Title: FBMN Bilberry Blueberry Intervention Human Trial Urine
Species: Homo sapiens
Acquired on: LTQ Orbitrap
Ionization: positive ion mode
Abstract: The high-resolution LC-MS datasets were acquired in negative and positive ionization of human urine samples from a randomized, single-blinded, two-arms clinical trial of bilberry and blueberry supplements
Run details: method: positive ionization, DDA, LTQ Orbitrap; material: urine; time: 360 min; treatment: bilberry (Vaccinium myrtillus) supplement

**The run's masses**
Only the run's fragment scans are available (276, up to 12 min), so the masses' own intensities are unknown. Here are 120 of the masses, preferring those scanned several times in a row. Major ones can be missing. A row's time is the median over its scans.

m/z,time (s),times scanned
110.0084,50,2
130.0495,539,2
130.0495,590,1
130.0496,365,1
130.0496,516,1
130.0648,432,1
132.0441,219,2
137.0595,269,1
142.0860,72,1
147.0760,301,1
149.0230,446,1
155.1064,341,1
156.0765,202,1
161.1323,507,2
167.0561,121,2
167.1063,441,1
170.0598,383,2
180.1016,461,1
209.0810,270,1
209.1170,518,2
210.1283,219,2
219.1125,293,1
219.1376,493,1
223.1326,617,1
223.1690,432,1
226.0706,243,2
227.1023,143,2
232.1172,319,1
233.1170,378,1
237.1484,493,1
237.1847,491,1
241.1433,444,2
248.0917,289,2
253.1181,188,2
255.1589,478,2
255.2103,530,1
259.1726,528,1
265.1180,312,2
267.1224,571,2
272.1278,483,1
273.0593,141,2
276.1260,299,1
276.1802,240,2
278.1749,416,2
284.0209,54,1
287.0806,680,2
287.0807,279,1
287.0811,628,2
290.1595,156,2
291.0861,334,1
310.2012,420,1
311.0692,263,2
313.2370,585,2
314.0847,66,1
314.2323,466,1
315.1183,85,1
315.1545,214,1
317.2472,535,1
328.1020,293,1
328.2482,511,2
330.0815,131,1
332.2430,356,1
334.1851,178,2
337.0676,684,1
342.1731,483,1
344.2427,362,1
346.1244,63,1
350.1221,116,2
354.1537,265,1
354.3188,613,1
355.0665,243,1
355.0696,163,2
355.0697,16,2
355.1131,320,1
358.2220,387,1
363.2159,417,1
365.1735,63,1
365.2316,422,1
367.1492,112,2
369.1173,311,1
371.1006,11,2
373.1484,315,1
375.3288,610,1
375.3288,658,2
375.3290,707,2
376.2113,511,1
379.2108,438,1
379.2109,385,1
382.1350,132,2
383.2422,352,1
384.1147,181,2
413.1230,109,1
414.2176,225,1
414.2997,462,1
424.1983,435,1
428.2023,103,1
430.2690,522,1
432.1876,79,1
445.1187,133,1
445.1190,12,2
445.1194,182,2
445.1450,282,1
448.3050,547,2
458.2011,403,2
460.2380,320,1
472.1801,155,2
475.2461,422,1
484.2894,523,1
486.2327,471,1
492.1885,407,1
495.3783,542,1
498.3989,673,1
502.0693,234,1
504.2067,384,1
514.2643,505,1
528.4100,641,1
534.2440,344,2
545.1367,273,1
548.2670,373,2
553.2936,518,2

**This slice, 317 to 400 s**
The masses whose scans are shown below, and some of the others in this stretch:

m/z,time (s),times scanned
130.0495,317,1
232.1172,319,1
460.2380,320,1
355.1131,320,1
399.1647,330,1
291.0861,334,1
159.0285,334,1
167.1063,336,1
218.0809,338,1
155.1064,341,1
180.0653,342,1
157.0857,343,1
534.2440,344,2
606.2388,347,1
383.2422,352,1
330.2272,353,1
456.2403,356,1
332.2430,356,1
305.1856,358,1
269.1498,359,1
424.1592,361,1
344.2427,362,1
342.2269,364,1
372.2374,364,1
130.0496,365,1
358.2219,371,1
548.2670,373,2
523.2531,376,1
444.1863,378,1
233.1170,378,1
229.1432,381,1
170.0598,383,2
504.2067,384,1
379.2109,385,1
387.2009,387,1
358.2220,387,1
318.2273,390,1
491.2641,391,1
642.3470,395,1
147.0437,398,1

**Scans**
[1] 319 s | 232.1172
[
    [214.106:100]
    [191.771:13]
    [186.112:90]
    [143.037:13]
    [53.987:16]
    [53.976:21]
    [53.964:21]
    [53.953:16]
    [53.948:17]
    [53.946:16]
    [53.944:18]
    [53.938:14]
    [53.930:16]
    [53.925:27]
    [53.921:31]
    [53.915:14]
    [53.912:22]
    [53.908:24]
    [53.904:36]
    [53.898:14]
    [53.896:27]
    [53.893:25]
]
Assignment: Ion formula probably C10H18NO5+. Much of the strong signal is not assigned to this ion.

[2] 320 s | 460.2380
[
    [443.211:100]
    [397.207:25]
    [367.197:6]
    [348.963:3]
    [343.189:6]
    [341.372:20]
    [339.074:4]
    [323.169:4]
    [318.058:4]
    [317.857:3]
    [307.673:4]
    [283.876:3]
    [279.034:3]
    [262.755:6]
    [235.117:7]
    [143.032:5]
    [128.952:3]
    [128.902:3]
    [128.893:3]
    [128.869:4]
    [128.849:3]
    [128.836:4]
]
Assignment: Neutral losses: NH3 to 443.211. Formula candidates: C18H38NO12+, score 0.48.

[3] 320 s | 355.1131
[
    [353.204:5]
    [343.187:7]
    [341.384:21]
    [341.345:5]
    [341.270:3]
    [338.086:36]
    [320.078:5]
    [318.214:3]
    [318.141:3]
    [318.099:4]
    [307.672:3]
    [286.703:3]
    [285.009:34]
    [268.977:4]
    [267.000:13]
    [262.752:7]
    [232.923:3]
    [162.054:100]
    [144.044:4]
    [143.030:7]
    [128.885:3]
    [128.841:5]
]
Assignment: Ion formula probably C15H19N2O8+. (p = 0.80). Likely class: Organooxygen compounds.
Peak assignments: 338.086 = C15H16NO8+ (NH3 lost); 162.054 = C9H8NO2+; 144.044 = C9H6NO+

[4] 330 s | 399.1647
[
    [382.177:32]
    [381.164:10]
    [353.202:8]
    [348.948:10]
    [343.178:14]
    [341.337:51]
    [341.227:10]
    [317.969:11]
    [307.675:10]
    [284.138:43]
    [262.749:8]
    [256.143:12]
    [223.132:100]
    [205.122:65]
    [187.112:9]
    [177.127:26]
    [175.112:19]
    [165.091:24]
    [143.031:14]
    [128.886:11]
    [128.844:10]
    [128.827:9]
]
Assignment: Likely formula C19H26O9 ([M+H]+, ion C19H27O9+). (p = 0.74).
Peak assignments: 223.132 = C13H19O3+; 205.122 = C13H17O2+; 187.112 = C13H15O+; 177.127 = C12H17O+; 175.112 = C12H15O+; 165.091 = C10H13O2+

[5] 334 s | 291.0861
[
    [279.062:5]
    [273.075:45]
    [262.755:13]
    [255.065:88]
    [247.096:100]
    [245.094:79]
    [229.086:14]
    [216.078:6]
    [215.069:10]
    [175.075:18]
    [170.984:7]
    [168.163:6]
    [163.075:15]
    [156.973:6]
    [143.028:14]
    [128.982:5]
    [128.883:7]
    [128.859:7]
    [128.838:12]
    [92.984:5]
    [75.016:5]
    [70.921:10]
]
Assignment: Ion formula C15H15O6+; adduct and structure open. (p = 0.97).
Peak assignments: 273.075 = C15H13O5+ (H2O lost); 255.065 = C15H11O4+ (2 H2O lost); 247.096 = C14H15O4+ (CO2 lost); 215.069 = C13H11O3+ (C2H4O3 lost); 175.075 = C11H11O2+; 163.075 = C10H11O2+; 128.982 = C4HO5+

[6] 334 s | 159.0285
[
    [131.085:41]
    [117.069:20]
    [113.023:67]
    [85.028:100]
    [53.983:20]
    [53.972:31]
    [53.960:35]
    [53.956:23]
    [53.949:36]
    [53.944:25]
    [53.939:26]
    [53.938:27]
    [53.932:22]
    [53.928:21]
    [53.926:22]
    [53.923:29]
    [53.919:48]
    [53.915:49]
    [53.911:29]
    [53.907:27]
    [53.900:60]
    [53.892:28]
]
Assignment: Ion formula C6H7O5+; adduct and structure open. Much of the strong signal is not assigned to this ion.

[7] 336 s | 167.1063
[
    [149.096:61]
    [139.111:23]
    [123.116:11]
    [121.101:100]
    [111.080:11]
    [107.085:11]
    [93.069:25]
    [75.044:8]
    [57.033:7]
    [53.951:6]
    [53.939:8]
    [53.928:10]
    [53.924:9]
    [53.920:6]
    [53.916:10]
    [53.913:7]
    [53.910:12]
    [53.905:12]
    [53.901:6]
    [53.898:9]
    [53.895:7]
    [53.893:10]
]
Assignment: Likely formula C10H14O2 ([M+H]+, ion C10H15O2+). (p = 0.90).
Candidates for C10H14O2 [M+H]+, with the chance of each: 0.24 Rotundifolone, CC(C)=C1CCC2(C)OC2C1=O; 0.11 C=C(C)C1CC(=O)C2(C)OC2C1; 0.09 Perillic acid, C=C(C)C1CC=C(C(=O)O)CC1; 0.56 none of these
Peak assignments: 149.096 = C10H13O+ (H2O lost); 139.111 = C9H15O+ (CO lost); 123.116 = C9H15+ (CO2 lost); 121.101 = C9H13+ (CH2O2 lost); 111.080 = C7H11O+ (C3H4O lost); 107.085 = C8H11+ (C2H4O2 lost); 93.069 = C7H9+ (C3H6O2 lost); 75.044 = C3H7O2+ (C7H8 lost); 57.033 = C3H5O+

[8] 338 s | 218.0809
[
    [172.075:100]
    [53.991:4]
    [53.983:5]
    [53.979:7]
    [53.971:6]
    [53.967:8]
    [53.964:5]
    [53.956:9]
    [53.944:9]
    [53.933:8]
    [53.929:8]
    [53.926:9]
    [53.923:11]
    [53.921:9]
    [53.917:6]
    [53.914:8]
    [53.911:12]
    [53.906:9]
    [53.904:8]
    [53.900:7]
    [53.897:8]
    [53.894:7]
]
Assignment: Likely formula C12H11NO3 ([M+H]+, ion C12H12NO3+). (p = 0.93).
Peak assignments: 172.075 = C11H10NO+ (CH2O2 lost)

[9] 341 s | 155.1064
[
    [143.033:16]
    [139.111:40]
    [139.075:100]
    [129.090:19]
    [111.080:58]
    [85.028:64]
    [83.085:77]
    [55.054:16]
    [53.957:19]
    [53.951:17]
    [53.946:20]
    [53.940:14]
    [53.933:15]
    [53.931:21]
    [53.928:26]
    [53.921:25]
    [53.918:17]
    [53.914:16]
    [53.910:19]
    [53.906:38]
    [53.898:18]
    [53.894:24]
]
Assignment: Ion formula C9H15O2+; adduct and structure open. Much of the strong signal is not assigned to this ion.

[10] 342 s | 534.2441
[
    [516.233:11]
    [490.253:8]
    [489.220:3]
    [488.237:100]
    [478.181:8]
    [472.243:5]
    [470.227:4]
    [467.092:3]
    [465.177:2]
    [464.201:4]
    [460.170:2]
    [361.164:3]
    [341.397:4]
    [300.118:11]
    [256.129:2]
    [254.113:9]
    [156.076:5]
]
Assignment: Neutral losses: H2O to 516.233, CH2O2 to 488.237. Formula candidates: C26H36N3O9+, score 0.80. Top candidate: [M+H]+ of C26H35N3O9. Assuming C26H36N3O9+: peaks explained: 516.233 C26H34N3O8+, 490.253 C25H36N3O7+, 488.237 C25H34N3O7+, 478.181 C22H28N3O9+, 472.243 C25H34N3O6+, 464.201 C22H30N3O8+, 300.118 C12H18N3O6+, 254.113 C11H16N3O4+, 156.076 C6H10N3O2+.

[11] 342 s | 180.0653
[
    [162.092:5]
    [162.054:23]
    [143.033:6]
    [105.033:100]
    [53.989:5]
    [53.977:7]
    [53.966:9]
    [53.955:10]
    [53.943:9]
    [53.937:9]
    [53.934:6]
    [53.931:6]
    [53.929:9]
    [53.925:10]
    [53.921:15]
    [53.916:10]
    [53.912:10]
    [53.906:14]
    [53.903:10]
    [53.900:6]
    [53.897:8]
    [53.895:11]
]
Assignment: [M+H]+ of C9H9NO3; a weak lead is Hippuric acid, O=C(O)CNC(=O)c1ccccc1 or something close to it. (p = 0.65). Likely class: Benzene and substituted derivatives.
Candidates for C9H9NO3 [M+H]+, with the chance of each: 0.30 Hippuric acid, O=C(O)CNC(=O)c1ccccc1; 0.70 none of these
Peak assignments: 162.054 = C9H8NO2+ (H2O lost); 105.033 = C7H5O+ (C2H5NO2 lost)

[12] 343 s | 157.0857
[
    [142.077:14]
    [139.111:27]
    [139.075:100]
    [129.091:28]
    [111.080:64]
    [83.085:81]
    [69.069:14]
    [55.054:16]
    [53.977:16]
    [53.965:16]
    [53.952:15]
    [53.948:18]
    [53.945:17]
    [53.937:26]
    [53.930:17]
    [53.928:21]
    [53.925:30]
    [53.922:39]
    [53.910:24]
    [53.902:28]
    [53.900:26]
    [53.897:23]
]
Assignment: Ion formula C8H13O3+; adduct and structure open. Much of the strong signal is not assigned to this ion.

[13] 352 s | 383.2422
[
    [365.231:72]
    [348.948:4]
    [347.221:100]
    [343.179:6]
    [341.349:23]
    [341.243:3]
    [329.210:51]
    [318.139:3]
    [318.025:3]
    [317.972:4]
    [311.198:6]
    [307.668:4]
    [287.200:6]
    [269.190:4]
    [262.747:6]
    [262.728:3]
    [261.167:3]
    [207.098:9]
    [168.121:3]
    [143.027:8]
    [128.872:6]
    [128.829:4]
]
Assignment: Neutral losses: H2O to 365.231, 2 H2O to 347.221, 3 H2O to 329.210. Formula candidates: C21H35O6+, score 0.91. Assuming C21H35O6+: assigned product ions: 365.231 C21H33O5+, 347.221 C21H31O4+, 329.210 C21H29O3+, 287.200 C19H27O2+, 269.190 C19H25O+.

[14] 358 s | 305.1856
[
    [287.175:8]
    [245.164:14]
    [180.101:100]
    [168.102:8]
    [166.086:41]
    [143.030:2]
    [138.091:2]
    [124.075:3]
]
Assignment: Ion formula C17H25N2O3+; adduct and structure open. (p = 0.98).
Peak assignments: 287.175 = C17H23N2O2+ (H2O lost); 245.164 = C15H21N2O+ (C2H4O2 lost); 180.101 = C10H14NO2+; 168.102 = C9H14NO2+; 166.086 = C9H12NO2+

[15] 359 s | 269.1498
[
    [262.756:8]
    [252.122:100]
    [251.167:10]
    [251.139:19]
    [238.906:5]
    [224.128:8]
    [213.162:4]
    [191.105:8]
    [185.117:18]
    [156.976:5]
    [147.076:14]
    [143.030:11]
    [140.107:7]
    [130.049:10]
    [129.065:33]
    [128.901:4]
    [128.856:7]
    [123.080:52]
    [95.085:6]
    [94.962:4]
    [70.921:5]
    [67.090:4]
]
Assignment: Ion formula probably C13H21N2O4+. (p = 0.77).
Peak assignments: 252.122 = C13H18NO4+ (NH3 lost); 251.139 = C13H19N2O3+ (H2O lost); 224.128 = C12H18NO3+ (CH3NO lost); 191.105 = C12H15O2+ (CH6N2O2 lost); 185.117 = C10H17O3+ (C3H4N2O lost); 147.076 = C5H11N2O3+; 140.107 = C8H14NO+; 130.049 = C5H8NO3+; 129.065 = C5H9N2O2+; 123.080 = C8H11O+; 95.085 = C7H11+

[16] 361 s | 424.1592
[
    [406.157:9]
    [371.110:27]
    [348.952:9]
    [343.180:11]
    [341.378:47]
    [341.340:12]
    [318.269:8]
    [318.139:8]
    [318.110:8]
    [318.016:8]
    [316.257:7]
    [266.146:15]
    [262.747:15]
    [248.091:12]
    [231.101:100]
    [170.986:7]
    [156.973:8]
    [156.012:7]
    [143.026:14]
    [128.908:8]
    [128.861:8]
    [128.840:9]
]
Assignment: Ion formula probably C20H26NO9+.

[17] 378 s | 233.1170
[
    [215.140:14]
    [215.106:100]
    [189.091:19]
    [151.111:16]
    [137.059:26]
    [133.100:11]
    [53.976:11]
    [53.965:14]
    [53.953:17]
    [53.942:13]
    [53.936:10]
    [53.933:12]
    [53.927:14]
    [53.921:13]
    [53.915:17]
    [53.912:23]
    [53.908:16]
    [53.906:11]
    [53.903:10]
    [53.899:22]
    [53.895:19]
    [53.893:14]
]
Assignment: Ion formula C14H17O3+; adduct and structure open. Much of the strong signal is not assigned to this ion.

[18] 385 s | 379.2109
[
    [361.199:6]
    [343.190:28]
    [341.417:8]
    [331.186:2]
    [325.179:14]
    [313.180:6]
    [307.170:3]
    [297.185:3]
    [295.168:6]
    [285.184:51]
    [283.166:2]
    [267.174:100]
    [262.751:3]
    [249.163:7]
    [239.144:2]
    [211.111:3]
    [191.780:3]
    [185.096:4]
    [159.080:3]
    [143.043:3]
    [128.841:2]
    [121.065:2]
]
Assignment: Likely formula C21H30O6 ([M+H]+, ion C21H31O6+). (p = 0.97). Likely class: Steroids and steroid derivatives.
Candidates for C21H30O6 [M+H]+, with the chance of each: 0.24 6-beta-Hydroxycortisol, CC12CCC(=O)C=C1C(O)CC1C2C(O)CC2(C)C1CCC2(O)C(=O)CO; 0.17 18-hydroxycortisol, CC12CCC(=O)C=C1CCC1C2C(O)CC2(CO)C1CCC2(O)C(=O)CO; 0.08 CC12C=CC(=O)CC1(O)CCC1C2C(O)CC2(C)C1CCC2(O)C(=O)CO; 0.07 CC12CCC(=O)C=C1CC(O)C1C2C(O)CC2(C)C1CCC2(O)C(=O)CO; 0.05 CC12CCC(=O)C=C1CCC1C2C(O)CC2(C)C1CCC2(O)C(=O)C(O)O; 0.39 none of these
Peak assignments: 361.199 = C21H29O5+ (H2O lost); 343.190 = C21H27O4+ (2 H2O lost); 325.179 = C21H25O3+ (3 H2O lost); 313.180 = C20H25O3+; 295.168 = C20H23O2+; 285.184 = C19H25O2+ (C2H6O4 lost); 267.174 = C19H23O+; 249.163 = C19H21+

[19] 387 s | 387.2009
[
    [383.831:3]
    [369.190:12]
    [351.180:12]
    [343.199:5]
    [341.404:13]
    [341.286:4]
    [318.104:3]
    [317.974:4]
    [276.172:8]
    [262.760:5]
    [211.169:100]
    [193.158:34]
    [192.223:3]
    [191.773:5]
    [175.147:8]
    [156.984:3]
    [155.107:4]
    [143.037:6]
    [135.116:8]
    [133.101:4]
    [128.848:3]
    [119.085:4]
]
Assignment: Likely formula C19H30O8 ([M+H]+, ion C19H31O8+). (p = 0.83).
Peak assignments: 369.190 = C19H29O7+ (H2O lost); 351.180 = C19H27O6+ (2 H2O lost); 211.169 = C13H23O2+; 193.158 = C13H21O+; 175.147 = C13H19+; 135.116 = C10H15+; 133.101 = C10H13+; 119.085 = C9H11+

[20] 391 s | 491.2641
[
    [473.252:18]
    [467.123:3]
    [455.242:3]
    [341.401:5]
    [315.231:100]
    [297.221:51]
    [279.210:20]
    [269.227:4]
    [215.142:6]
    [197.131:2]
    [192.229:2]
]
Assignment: Ion formula C27H39O8+; adduct and structure open. (p = 0.99).
Peak assignments: 473.252 = C27H37O7+ (H2O lost); 315.231 = C21H31O2+; 297.221 = C21H29O+; 279.210 = C21H27+; 215.142 = C15H19O+

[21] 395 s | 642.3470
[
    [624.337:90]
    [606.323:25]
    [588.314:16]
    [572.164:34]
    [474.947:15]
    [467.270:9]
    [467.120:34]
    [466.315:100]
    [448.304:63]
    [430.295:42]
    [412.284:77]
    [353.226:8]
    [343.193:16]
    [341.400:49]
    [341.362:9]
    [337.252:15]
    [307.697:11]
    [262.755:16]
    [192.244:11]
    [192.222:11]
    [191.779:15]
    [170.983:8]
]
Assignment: Likely formula C32H51NO12 ([M+H]+, ion C32H52NO12+). (p = 0.81). Likely class: Steroids and steroid derivatives.
Peak assignments: 624.337 = C32H50NO11+ (H2O lost); 588.314 = C32H46NO9+ (3 H2O lost); 466.315 = C26H44NO6+; 448.304 = C26H42NO5+; 430.295 = C26H40NO4+; 412.284 = C26H38NO3+; 353.226 = C27H29+; 343.193 = C24H25NO+•; 337.252 = C24H33O+

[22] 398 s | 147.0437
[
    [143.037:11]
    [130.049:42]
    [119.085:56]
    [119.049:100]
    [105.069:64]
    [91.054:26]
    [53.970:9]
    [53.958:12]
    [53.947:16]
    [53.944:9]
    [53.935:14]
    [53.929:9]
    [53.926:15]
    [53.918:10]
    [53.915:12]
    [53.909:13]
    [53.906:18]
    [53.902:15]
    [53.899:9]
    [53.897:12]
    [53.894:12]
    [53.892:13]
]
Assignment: Ion formula probably C9H7O2+. Much of the strong signal is not assigned to this ion.

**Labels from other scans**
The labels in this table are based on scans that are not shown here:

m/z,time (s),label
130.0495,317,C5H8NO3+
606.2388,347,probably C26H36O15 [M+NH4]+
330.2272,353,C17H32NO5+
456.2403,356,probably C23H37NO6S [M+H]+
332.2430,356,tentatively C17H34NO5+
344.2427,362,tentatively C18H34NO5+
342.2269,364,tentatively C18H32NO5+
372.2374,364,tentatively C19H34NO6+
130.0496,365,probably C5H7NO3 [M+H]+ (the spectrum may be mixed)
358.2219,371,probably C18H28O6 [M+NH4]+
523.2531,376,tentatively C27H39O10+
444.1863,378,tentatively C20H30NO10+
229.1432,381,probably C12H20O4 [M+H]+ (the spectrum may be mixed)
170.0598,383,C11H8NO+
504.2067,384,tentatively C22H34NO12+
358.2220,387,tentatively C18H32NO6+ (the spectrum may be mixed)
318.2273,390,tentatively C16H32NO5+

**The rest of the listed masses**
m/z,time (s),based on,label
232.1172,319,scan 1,tentatively C10H18NO5+ (the spectrum may be mixed)
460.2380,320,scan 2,unlabelled
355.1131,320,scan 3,tentatively C15H19N2O8+
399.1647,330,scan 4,probably C19H26O9 [M+H]+
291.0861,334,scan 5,C15H15O6+
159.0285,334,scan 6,probably C6H7O5+ (the spectrum may be mixed)
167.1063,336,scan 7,probably C10H14O2 [M+H]+
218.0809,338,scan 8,probably C12H11NO3 [M+H]+
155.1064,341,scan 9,probably C9H15O2+ (the spectrum may be mixed)
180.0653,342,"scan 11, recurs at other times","tentatively Hippuric acid or an isomer, C9H9NO3 [M+H]+ (perhaps background, or a peak's tail)"
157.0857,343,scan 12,probably C8H13O3+ (the spectrum may be mixed)
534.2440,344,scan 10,unlabelled
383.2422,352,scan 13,unlabelled
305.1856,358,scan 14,C17H25N2O3+
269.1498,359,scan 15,tentatively C13H21N2O4+
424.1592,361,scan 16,tentatively C20H26NO9+
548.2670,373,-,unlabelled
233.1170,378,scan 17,probably C14H17O3+ (the spectrum may be mixed)
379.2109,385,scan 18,probably C21H30O6 [M+H]+
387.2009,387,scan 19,probably C19H30O8 [M+H]+
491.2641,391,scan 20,C27H39O8+
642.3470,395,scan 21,probably C32H51NO12 [M+H]+
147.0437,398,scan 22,tentatively C9H7O2+ (the spectrum may be mixed)